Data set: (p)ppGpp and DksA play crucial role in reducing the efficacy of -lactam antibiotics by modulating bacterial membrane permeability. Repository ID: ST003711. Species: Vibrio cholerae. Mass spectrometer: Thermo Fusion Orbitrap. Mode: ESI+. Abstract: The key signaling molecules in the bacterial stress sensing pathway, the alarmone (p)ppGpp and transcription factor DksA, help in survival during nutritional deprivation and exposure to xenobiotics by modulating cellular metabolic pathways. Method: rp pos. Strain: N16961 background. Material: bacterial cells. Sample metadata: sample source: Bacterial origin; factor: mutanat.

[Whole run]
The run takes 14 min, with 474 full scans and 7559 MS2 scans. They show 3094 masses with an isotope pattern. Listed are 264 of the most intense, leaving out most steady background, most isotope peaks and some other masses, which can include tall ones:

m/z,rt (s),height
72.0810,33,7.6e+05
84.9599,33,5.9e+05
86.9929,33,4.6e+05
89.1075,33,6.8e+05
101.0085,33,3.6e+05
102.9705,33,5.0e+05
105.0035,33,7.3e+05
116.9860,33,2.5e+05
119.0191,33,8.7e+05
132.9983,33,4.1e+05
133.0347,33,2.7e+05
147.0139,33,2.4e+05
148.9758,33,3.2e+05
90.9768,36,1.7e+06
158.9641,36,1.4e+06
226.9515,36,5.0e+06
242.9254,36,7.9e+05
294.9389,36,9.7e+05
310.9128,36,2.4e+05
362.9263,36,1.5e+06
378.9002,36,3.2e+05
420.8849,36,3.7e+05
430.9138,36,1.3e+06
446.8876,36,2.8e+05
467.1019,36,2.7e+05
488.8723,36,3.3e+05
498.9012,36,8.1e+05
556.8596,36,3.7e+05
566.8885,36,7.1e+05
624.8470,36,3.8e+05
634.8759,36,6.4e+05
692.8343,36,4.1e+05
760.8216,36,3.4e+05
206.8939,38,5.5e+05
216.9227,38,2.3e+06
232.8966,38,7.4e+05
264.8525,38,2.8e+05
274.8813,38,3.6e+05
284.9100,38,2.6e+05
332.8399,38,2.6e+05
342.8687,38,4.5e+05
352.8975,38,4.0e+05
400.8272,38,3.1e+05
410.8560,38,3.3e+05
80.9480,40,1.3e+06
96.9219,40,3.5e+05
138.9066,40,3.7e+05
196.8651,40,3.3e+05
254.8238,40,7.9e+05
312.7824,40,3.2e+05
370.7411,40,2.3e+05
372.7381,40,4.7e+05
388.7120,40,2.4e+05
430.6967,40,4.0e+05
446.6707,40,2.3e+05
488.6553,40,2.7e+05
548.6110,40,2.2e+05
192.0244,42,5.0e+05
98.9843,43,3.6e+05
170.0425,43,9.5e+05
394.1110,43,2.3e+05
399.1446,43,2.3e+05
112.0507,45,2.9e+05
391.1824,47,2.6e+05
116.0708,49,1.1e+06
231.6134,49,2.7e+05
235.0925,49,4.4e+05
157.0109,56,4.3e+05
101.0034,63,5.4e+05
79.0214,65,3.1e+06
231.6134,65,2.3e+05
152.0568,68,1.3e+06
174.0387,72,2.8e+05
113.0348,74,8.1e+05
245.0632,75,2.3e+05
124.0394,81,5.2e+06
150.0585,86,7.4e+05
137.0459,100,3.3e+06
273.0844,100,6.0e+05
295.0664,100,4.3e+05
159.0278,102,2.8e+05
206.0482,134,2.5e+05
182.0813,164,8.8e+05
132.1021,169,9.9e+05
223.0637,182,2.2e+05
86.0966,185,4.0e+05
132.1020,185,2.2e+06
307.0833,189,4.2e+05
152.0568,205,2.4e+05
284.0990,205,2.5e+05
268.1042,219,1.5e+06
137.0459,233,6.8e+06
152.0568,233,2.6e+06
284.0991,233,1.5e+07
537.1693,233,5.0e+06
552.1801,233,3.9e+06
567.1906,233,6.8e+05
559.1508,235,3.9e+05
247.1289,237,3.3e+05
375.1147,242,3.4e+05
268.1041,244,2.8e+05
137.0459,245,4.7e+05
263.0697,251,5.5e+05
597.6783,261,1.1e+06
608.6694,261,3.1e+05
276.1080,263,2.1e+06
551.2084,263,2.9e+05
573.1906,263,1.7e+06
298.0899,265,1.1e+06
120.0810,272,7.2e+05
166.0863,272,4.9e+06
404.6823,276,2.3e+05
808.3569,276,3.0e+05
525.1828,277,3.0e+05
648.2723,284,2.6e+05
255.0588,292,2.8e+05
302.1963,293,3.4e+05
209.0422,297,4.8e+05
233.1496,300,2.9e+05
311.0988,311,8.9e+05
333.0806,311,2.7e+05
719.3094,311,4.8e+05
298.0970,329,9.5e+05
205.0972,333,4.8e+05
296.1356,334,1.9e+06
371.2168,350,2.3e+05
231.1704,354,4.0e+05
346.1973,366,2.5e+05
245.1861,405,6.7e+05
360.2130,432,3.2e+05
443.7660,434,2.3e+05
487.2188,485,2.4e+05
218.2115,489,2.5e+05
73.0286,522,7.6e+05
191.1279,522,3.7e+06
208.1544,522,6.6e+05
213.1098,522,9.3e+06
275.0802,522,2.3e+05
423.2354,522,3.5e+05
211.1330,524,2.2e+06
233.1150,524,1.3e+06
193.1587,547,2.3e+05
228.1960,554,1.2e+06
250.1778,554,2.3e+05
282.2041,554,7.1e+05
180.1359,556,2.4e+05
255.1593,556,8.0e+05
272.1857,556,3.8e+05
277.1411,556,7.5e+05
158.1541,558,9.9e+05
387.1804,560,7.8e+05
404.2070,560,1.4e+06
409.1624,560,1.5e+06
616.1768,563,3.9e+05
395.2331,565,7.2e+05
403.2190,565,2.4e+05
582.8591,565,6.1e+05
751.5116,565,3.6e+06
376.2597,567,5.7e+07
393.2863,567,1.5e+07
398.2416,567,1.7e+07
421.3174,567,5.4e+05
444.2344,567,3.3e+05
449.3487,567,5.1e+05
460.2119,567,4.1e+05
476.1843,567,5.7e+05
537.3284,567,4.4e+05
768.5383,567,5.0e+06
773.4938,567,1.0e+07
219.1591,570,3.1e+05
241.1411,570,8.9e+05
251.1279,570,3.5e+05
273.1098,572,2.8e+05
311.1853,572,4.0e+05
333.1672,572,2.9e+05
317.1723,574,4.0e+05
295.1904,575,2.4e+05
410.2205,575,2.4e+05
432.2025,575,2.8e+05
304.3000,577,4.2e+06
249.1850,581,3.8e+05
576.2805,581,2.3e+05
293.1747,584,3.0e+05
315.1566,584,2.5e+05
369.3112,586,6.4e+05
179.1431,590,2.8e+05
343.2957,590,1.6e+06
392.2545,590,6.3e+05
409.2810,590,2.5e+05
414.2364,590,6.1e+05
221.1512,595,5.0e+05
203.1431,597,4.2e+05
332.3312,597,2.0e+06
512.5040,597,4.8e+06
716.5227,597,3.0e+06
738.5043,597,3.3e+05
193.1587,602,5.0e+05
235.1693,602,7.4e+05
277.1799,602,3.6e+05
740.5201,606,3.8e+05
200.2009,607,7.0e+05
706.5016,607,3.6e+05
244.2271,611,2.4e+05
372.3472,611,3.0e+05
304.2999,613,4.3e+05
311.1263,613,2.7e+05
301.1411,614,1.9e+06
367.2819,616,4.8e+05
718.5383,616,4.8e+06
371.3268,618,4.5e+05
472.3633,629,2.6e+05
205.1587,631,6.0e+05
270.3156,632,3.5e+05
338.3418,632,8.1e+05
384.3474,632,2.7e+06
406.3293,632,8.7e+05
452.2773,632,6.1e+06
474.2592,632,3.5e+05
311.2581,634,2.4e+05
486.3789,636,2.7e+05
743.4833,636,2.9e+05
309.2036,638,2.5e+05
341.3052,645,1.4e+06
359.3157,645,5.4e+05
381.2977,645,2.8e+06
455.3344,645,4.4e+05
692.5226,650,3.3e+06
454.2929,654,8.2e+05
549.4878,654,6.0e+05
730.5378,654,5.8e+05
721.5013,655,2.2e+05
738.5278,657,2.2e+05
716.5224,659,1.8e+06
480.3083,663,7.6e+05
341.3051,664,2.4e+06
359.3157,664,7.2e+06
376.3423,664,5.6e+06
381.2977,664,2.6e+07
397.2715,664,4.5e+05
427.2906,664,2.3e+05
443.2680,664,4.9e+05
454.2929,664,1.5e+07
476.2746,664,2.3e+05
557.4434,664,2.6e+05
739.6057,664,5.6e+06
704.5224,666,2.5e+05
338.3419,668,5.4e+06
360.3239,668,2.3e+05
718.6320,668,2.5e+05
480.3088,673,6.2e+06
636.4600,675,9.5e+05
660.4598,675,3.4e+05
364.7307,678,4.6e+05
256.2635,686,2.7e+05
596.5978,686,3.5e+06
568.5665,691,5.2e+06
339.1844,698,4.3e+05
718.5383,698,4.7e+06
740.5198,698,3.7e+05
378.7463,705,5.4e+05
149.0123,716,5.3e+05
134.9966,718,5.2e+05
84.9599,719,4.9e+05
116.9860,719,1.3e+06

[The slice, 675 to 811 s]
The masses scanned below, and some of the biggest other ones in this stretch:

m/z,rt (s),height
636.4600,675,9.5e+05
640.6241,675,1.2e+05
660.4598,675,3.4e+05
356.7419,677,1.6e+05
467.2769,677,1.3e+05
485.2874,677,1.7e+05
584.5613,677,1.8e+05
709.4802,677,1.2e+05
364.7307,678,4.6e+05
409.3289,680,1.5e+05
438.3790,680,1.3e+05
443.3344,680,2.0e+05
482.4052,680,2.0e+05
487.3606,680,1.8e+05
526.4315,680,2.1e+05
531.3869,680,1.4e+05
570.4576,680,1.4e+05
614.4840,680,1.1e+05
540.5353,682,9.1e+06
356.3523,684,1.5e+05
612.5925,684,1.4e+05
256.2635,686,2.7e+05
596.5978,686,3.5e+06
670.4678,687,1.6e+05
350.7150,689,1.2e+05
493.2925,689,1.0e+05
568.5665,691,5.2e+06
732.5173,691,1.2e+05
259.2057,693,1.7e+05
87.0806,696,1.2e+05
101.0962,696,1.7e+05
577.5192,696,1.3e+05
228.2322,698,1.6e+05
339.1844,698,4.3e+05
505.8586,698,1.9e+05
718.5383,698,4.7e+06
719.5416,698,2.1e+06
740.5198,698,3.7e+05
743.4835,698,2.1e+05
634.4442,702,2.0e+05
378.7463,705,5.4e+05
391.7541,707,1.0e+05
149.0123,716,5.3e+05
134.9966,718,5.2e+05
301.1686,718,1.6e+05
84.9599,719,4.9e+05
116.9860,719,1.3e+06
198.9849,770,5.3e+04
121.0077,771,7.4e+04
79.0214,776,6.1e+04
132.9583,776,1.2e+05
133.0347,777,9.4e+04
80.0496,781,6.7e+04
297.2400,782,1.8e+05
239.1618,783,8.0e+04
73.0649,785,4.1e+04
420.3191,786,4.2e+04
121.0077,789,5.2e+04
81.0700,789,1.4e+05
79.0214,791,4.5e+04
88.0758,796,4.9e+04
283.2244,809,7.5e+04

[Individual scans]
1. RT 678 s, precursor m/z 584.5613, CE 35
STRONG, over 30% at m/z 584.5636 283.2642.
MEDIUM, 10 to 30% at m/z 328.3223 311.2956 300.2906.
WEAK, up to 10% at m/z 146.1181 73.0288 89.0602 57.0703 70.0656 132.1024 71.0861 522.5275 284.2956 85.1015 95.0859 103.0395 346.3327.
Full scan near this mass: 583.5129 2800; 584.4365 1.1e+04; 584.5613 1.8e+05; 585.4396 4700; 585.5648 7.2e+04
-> Ion formula probably C36H74NO4+. Estimated probability 0.73.
Peak formulas, by exact mass: m/z 584.5636 C36H74NO4+ precursor; m/z 522.5275 C34H68NO2+ loss of C2H6O2; m/z 328.3223 C20H42NO2+; m/z 311.2956 C20H39O2+; m/z 300.2906 C18H38NO2+; m/z 284.2956 C18H38NO+; m/z 283.2642 C18H35O2+; m/z 146.1181 C7H16NO2+; m/z 132.1024 C6H14NO2+; m/z 103.0395 C4H7O3+; m/z 95.0859 C7H11+; m/z 85.1015 C6H13+; m/z 73.0288 C3H5O2+; m/z 71.0861 C5H11+; m/z 70.0656 C4H8N+; m/z 57.0703 C4H9+

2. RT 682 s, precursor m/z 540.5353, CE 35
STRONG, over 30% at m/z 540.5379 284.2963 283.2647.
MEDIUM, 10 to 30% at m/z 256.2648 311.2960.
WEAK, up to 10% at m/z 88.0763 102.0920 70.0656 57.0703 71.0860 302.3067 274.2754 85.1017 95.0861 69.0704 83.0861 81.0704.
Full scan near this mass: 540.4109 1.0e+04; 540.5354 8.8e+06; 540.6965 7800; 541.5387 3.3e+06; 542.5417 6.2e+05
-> Ion formula C34H70NO3+; adduct and structure open. Estimated probability 0.99.
Peak formulas, by exact mass: m/z 540.5379 C34H70NO3+ precursor; m/z 311.2960 C20H39O2+; m/z 302.3067 C18H40NO2+; m/z 284.2963 C18H38NO+; m/z 283.2647 C18H35O2+; m/z 274.2754 C16H36NO2+; m/z 256.2648 C16H34NO+; m/z 102.0920 C5H12NO+; m/z 88.0763 C4H10NO+; m/z 85.1017 C6H13+; m/z 71.0860 C5H11+; m/z 70.0656 C4H8N+; m/z 57.0703 C4H9+

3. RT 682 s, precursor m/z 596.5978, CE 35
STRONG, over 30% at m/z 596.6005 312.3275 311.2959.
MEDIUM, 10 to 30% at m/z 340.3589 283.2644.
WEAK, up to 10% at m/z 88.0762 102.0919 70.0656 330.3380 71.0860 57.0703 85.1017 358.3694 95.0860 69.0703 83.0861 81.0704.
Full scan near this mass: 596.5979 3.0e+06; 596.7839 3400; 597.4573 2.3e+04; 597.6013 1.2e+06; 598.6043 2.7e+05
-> Ion formula C38H78NO3+; adduct and structure open. Estimated probability 1.00.
Peak formulas, by exact mass: m/z 596.6005 C38H78NO3+ precursor; m/z 340.3589 C22H46NO+; m/z 330.3380 C20H44NO2+; m/z 312.3275 C20H42NO+; m/z 311.2959 C20H39O2+; m/z 283.2644 C18H35O2+; m/z 71.0860 C5H11+; m/z 57.0703 C4H9+

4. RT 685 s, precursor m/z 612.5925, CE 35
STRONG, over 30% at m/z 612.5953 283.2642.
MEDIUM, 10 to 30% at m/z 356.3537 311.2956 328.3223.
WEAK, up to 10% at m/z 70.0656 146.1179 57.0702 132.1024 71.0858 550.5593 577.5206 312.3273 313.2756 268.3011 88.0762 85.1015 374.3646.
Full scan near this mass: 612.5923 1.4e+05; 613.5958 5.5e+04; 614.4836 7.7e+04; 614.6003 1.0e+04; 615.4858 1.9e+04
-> Ion formula probably C38H78NO4+. Estimated probability 0.72.
Peak formulas, by exact mass: m/z 612.5953 C38H78NO4+ precursor; m/z 550.5593 C36H72NO2+ loss of C2H6O2; m/z 356.3537 C22H46NO2+; m/z 328.3223 C20H42NO2+; m/z 312.3273 C20H42NO+; m/z 311.2956 C20H39O2+; m/z 283.2642 C18H35O2+; m/z 146.1179 C7H16NO2+; m/z 132.1024 C6H14NO2+; m/z 71.0858 C5H11+; m/z 70.0656 C4H8N+; m/z 57.0702 C4H9+

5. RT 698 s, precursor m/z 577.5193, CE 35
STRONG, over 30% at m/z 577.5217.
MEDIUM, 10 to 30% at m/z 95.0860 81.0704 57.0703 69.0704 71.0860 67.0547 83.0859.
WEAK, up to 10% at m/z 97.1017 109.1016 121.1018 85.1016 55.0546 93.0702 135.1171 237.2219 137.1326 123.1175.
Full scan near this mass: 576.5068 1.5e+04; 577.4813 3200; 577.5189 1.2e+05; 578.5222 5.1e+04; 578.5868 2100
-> Ion formula C37H69O4+; adduct and structure open. Estimated probability 1.00. Class: Glycerolipids.
Peak formulas, by exact mass: m/z 577.5217 C37H69O4+ precursor; m/z 237.2219 C16H29O+; m/z 137.1326 C10H17+; m/z 135.1171 C10H15+; m/z 123.1175 C9H15+; m/z 121.1018 C9H13+; m/z 109.1016 C8H13+; m/z 97.1017 C7H13+; m/z 95.0860 C7H11+; m/z 93.0702 C7H9+; m/z 85.1016 C6H13+; m/z 83.0859 C6H11+; m/z 81.0704 C6H9+; m/z 71.0860 C5H11+; m/z 69.0704 C5H9+; m/z 67.0547 C5H7+; m/z 57.0703 C4H9+; m/z 55.0546 C4H7+

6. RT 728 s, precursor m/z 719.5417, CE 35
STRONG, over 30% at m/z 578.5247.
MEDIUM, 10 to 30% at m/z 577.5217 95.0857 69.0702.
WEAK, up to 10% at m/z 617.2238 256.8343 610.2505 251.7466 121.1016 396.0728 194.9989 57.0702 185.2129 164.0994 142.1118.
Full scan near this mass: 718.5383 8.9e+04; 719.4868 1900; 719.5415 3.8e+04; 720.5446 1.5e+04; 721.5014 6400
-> Ion formula C39H77NO8P+; adduct and structure open. What was isolated is the M+1 isotope of that ion.

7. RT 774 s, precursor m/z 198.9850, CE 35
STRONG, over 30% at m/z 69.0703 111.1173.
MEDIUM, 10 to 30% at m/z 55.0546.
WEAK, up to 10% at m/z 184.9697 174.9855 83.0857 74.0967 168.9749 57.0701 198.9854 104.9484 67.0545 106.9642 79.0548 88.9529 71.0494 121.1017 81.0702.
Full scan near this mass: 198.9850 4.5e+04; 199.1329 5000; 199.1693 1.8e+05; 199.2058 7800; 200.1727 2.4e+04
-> Unknown. The spectrum may be mixed.

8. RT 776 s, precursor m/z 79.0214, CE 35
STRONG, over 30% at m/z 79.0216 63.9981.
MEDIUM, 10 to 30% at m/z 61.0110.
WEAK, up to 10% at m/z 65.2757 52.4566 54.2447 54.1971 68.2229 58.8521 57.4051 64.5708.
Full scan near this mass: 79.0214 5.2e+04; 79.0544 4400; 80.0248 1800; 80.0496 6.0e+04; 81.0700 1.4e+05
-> [M+H]+ of C2H6OS: Dimethyl sulfoxide, C[S+](C)[O-]. Estimated probability 0.90.
Peak formulas, by exact mass: m/z 79.0216 C2H7OS+ precursor; m/z 61.0110 C2H5S+ loss of H2O
Chance of each structure for C2H6OS [M+H]+: Dimethyl sulfoxide, C[S+](C)[O-] (0.90); something else (0.10)

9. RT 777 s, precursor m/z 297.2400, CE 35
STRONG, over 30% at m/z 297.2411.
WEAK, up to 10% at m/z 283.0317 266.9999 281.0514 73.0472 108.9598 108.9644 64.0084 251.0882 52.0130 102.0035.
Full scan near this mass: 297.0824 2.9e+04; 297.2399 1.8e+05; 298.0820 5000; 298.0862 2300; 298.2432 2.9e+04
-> Ion formula C16H34NaO3+; adduct and structure open. This ion alone may not settle the call.

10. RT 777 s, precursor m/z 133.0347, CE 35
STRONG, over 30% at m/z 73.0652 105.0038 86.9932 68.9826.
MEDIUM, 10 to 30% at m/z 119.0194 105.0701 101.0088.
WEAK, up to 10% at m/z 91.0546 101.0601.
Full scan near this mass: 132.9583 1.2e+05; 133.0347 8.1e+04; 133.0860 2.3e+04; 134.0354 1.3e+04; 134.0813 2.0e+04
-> Probably not a sample metabolite as such: magnesium adduct ion, MgC3H9O4+. Estimated probability 0.97. The spectrum may be mixed.

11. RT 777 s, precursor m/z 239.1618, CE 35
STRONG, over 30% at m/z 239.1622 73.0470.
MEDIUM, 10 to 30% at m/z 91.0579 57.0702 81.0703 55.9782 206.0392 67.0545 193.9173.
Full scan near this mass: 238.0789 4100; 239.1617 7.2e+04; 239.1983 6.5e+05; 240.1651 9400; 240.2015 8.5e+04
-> Reads as siloxane background ion. This scan alone may not settle the call. Estimated probability 0.93. The spectrum may be mixed.

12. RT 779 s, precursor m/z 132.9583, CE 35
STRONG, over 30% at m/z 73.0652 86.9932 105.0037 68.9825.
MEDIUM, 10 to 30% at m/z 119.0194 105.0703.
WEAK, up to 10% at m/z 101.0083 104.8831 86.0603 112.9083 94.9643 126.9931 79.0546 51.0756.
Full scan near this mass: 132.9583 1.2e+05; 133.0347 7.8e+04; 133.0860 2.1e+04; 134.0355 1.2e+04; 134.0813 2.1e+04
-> No annotation.

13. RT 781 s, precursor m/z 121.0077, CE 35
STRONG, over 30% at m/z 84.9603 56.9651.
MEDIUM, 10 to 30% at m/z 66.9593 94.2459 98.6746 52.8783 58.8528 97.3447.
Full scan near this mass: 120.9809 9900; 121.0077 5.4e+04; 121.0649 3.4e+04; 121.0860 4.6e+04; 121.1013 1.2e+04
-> Probably not a sample metabolite as such: calcium adduct ion, CaC4H5N2+. This scan alone may not settle the call. Estimated probability 0.90. The spectrum may be mixed.

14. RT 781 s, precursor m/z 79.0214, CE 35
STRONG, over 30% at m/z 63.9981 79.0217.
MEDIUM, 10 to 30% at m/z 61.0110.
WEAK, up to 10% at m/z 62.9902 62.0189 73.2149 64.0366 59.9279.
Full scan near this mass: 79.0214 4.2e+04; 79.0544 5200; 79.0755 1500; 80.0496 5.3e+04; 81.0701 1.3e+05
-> [M+H]+ of C2H6OS; probably Dimethyl sulfoxide, C[S+](C)[O-] or a near isomer. Estimated probability 0.78.
Peak formulas, by exact mass: m/z 79.0217 C2H7OS+ precursor; m/z 62.9902 CH3OS+ loss of CH4; m/z 61.0110 C2H5S+ loss of H2O
Chance of each structure for C2H6OS [M+H]+: Dimethyl sulfoxide, C[S+](C)[O-] (0.39); something else (0.61)

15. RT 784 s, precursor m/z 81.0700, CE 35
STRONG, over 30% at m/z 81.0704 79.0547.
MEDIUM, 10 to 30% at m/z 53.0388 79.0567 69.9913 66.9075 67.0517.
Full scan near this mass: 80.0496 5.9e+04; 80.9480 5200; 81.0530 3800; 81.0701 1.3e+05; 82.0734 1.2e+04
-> Ion formula C6H9+; adduct and structure open. This scan alone may not settle the call.

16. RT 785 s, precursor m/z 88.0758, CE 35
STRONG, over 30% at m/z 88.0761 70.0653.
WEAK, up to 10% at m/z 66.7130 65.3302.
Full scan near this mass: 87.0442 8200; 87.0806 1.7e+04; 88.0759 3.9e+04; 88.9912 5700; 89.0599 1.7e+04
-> Likely formula C4H9NO ([M+H]+, ion C4H10NO+). This scan alone may not settle the call. Estimated probability 0.83.
Peak formulas, by exact mass: m/z 88.0761 C4H10NO+ precursor; m/z 70.0653 C4H8N+ loss of H2O
Chance of each structure for C4H9NO [M+H]+: Morpholine, C1COCCN1 (0.29); 2-(1-Aziridinyl)ethanol, OCCN1CC1 (0.14); something else (0.57)

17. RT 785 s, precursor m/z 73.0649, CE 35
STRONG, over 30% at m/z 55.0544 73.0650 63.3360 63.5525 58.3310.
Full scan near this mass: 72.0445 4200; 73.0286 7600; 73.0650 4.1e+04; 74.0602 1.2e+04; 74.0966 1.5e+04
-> Ion formula C4H9O+; adduct and structure open. This scan alone may not settle the call.

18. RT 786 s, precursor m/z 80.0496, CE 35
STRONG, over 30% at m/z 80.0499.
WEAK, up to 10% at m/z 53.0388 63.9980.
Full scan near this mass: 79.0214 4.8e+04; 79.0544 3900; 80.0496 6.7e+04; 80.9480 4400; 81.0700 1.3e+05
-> Ion formula probably C5H6N+. Estimated probability 0.87.
Peak formulas, by exact mass: m/z 80.0499 C5H6N+ precursor; m/z 53.0388 C4H5+ loss of HCN

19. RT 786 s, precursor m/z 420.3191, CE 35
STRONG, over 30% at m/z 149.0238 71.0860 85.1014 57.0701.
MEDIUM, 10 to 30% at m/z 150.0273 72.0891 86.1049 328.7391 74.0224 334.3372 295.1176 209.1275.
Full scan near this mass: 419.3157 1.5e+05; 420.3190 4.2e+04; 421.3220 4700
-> Tentatively Diisononyl phthalate, CC(C)CCCCCCOC(=O)c1ccccc1C(=O)OCCCCCCC(C)C or a related isomer (C26H42O4, [M+H]+). What was isolated is the M+1 isotope of that ion. Estimated probability 0.52.

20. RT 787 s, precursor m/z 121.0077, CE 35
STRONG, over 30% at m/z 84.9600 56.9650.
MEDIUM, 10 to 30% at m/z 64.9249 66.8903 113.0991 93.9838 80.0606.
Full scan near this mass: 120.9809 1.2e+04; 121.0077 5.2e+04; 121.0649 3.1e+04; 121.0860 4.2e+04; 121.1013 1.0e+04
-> Reads as inorganic or metal-containing ion. Estimated probability 0.65. The spectrum may be mixed.

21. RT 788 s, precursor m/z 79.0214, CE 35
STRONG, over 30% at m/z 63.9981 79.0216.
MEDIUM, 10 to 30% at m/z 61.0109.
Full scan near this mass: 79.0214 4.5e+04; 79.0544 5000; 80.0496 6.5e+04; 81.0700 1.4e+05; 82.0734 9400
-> [M+H]+ of C2H6OS: Dimethyl sulfoxide, C[S+](C)[O-]. Estimated probability 0.90.
Peak formulas, by exact mass: m/z 79.0216 C2H7OS+ precursor; m/z 61.0109 C2H5S+ loss of H2O
Chance of each structure for C2H6OS [M+H]+: Dimethyl sulfoxide, C[S+](C)[O-] (0.90); something else (0.10)

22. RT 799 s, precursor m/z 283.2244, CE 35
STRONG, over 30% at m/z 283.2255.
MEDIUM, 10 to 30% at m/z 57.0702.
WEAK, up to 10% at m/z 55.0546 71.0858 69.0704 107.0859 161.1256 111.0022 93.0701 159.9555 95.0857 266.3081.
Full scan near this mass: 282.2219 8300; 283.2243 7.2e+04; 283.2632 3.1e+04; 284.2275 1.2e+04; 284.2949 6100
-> Likely formula C15H32O3 ([M+Na]+, ion C15H32NaO3+). This ion alone may not settle the call. Estimated probability 0.90.
Peak formulas, by exact mass: m/z 283.2255 C15H32NaO3+ precursor; m/z 107.0859 C8H11+; m/z 95.0857 C7H11+; m/z 93.0701 C7H9+; m/z 71.0858 C5H11+; m/z 69.0704 C5H9+; m/z 57.0702 C4H9+; m/z 55.0546 C4H7+

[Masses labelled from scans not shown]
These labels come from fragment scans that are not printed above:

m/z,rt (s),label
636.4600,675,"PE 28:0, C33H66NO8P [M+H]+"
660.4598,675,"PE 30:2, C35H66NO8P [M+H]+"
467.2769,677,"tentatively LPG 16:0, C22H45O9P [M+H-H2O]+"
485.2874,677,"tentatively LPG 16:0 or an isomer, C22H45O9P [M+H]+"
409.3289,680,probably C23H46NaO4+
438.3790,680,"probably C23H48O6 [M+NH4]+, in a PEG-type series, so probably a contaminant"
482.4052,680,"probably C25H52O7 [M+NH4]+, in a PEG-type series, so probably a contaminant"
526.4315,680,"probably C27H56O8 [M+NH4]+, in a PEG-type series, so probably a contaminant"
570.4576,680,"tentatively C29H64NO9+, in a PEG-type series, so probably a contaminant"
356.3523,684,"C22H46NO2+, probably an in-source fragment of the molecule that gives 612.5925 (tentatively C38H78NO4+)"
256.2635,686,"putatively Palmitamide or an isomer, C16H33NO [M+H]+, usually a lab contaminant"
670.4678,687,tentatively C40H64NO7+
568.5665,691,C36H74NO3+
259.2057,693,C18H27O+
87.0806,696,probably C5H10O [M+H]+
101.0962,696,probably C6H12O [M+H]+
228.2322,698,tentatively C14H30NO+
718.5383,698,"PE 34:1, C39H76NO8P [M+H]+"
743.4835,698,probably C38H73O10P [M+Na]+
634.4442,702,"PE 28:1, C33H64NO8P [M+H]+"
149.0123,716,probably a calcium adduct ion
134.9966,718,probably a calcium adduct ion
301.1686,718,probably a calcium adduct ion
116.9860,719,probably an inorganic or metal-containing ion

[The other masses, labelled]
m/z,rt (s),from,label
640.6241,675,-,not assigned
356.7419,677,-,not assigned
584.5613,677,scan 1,tentatively C36H74NO4+
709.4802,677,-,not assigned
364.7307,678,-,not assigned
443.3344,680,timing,"probably [M+Na]+ of the molecule that gives 438.3790 (C23H48O6), in a PEG-type series, so probably a contaminant"
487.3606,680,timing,"probably [M+Na]+ of the molecule that gives 482.4052 (C25H52O7), in a PEG-type series, so probably a contaminant"
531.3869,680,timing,"probably [M+Na]+ of the molecule that gives 526.4315 (C27H56O8), in a PEG-type series, so probably a contaminant"
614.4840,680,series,"probably a PEG-type polymer or detergent, one of a series with steps of C2H4O"
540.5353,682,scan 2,C34H70NO3+
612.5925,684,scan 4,tentatively C38H78NO4+
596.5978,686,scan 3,C38H78NO3+
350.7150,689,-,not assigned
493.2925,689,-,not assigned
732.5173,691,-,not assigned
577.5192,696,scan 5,C37H69O4+
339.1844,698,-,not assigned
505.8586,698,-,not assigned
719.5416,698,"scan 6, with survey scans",probably an isotope peak of 718.5383
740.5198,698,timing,probably [M+Na]+ of the molecule that gives 718.5383 (PE 34:1)
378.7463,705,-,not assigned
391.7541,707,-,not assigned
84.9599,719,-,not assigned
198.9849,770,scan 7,not assigned
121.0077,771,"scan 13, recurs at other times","probably a calcium adduct ion (perhaps background, or a peak's tail)"
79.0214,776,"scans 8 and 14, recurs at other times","Dimethyl sulfoxide, C2H6OS [M+H]+, usually a lab contaminant (perhaps background, or a peak's tail)"
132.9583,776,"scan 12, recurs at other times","not assigned (perhaps background, or a peak's tail)"
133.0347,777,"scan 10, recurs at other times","probably a magnesium adduct ion (perhaps background, or a peak's tail)"
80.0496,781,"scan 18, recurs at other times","tentatively C5H6N+ (perhaps background, or a peak's tail)"
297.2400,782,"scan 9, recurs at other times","probably C16H34NaO3+ (perhaps background, or a peak's tail)"
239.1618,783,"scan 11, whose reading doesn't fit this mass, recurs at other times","not assigned (perhaps background, or a peak's tail)"
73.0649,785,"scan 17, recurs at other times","probably C4H9O+ (perhaps background, or a peak's tail)"
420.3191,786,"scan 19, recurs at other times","perhaps an isotope peak of C26H43O4+ (perhaps background, or a peak's tail)"
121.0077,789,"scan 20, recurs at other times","probably an inorganic or metal-containing ion (perhaps background, or a peak's tail)"
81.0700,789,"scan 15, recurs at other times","probably C6H9+ (perhaps background, or a peak's tail)"
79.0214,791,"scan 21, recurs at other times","Dimethyl sulfoxide, C2H6OS [M+H]+, usually a lab contaminant (perhaps background, or a peak's tail)"
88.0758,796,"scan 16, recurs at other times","probably C4H9NO [M+H]+ (perhaps background, or a peak's tail)"
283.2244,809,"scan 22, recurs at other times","probably C15H32O3 [M+Na]+ (perhaps background, or a peak's tail)"

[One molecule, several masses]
- At 680 s, 2 masses probably come from one molecule, C27H56O8, in a PEG-type series, so probably a contaminant: 526.4315 [M+NH4]+ and 531.3869 [M+Na]+.
- At 680 s, 2 masses probably come from one molecule, C25H52O7, in a PEG-type series, so probably a contaminant: 482.4052 [M+NH4]+ and 487.3606 [M+Na]+.
- At 680 s, 2 masses probably come from one molecule, C23H48O6, in a PEG-type series, so probably a contaminant: 438.3790 [M+NH4]+ and 443.3344 [M+Na]+.
- At 698 s, 2 masses probably come from one molecule, PE 34:1 (C39H76NO8P): 718.5383 [M+H]+ and 740.5198 [M+Na]+.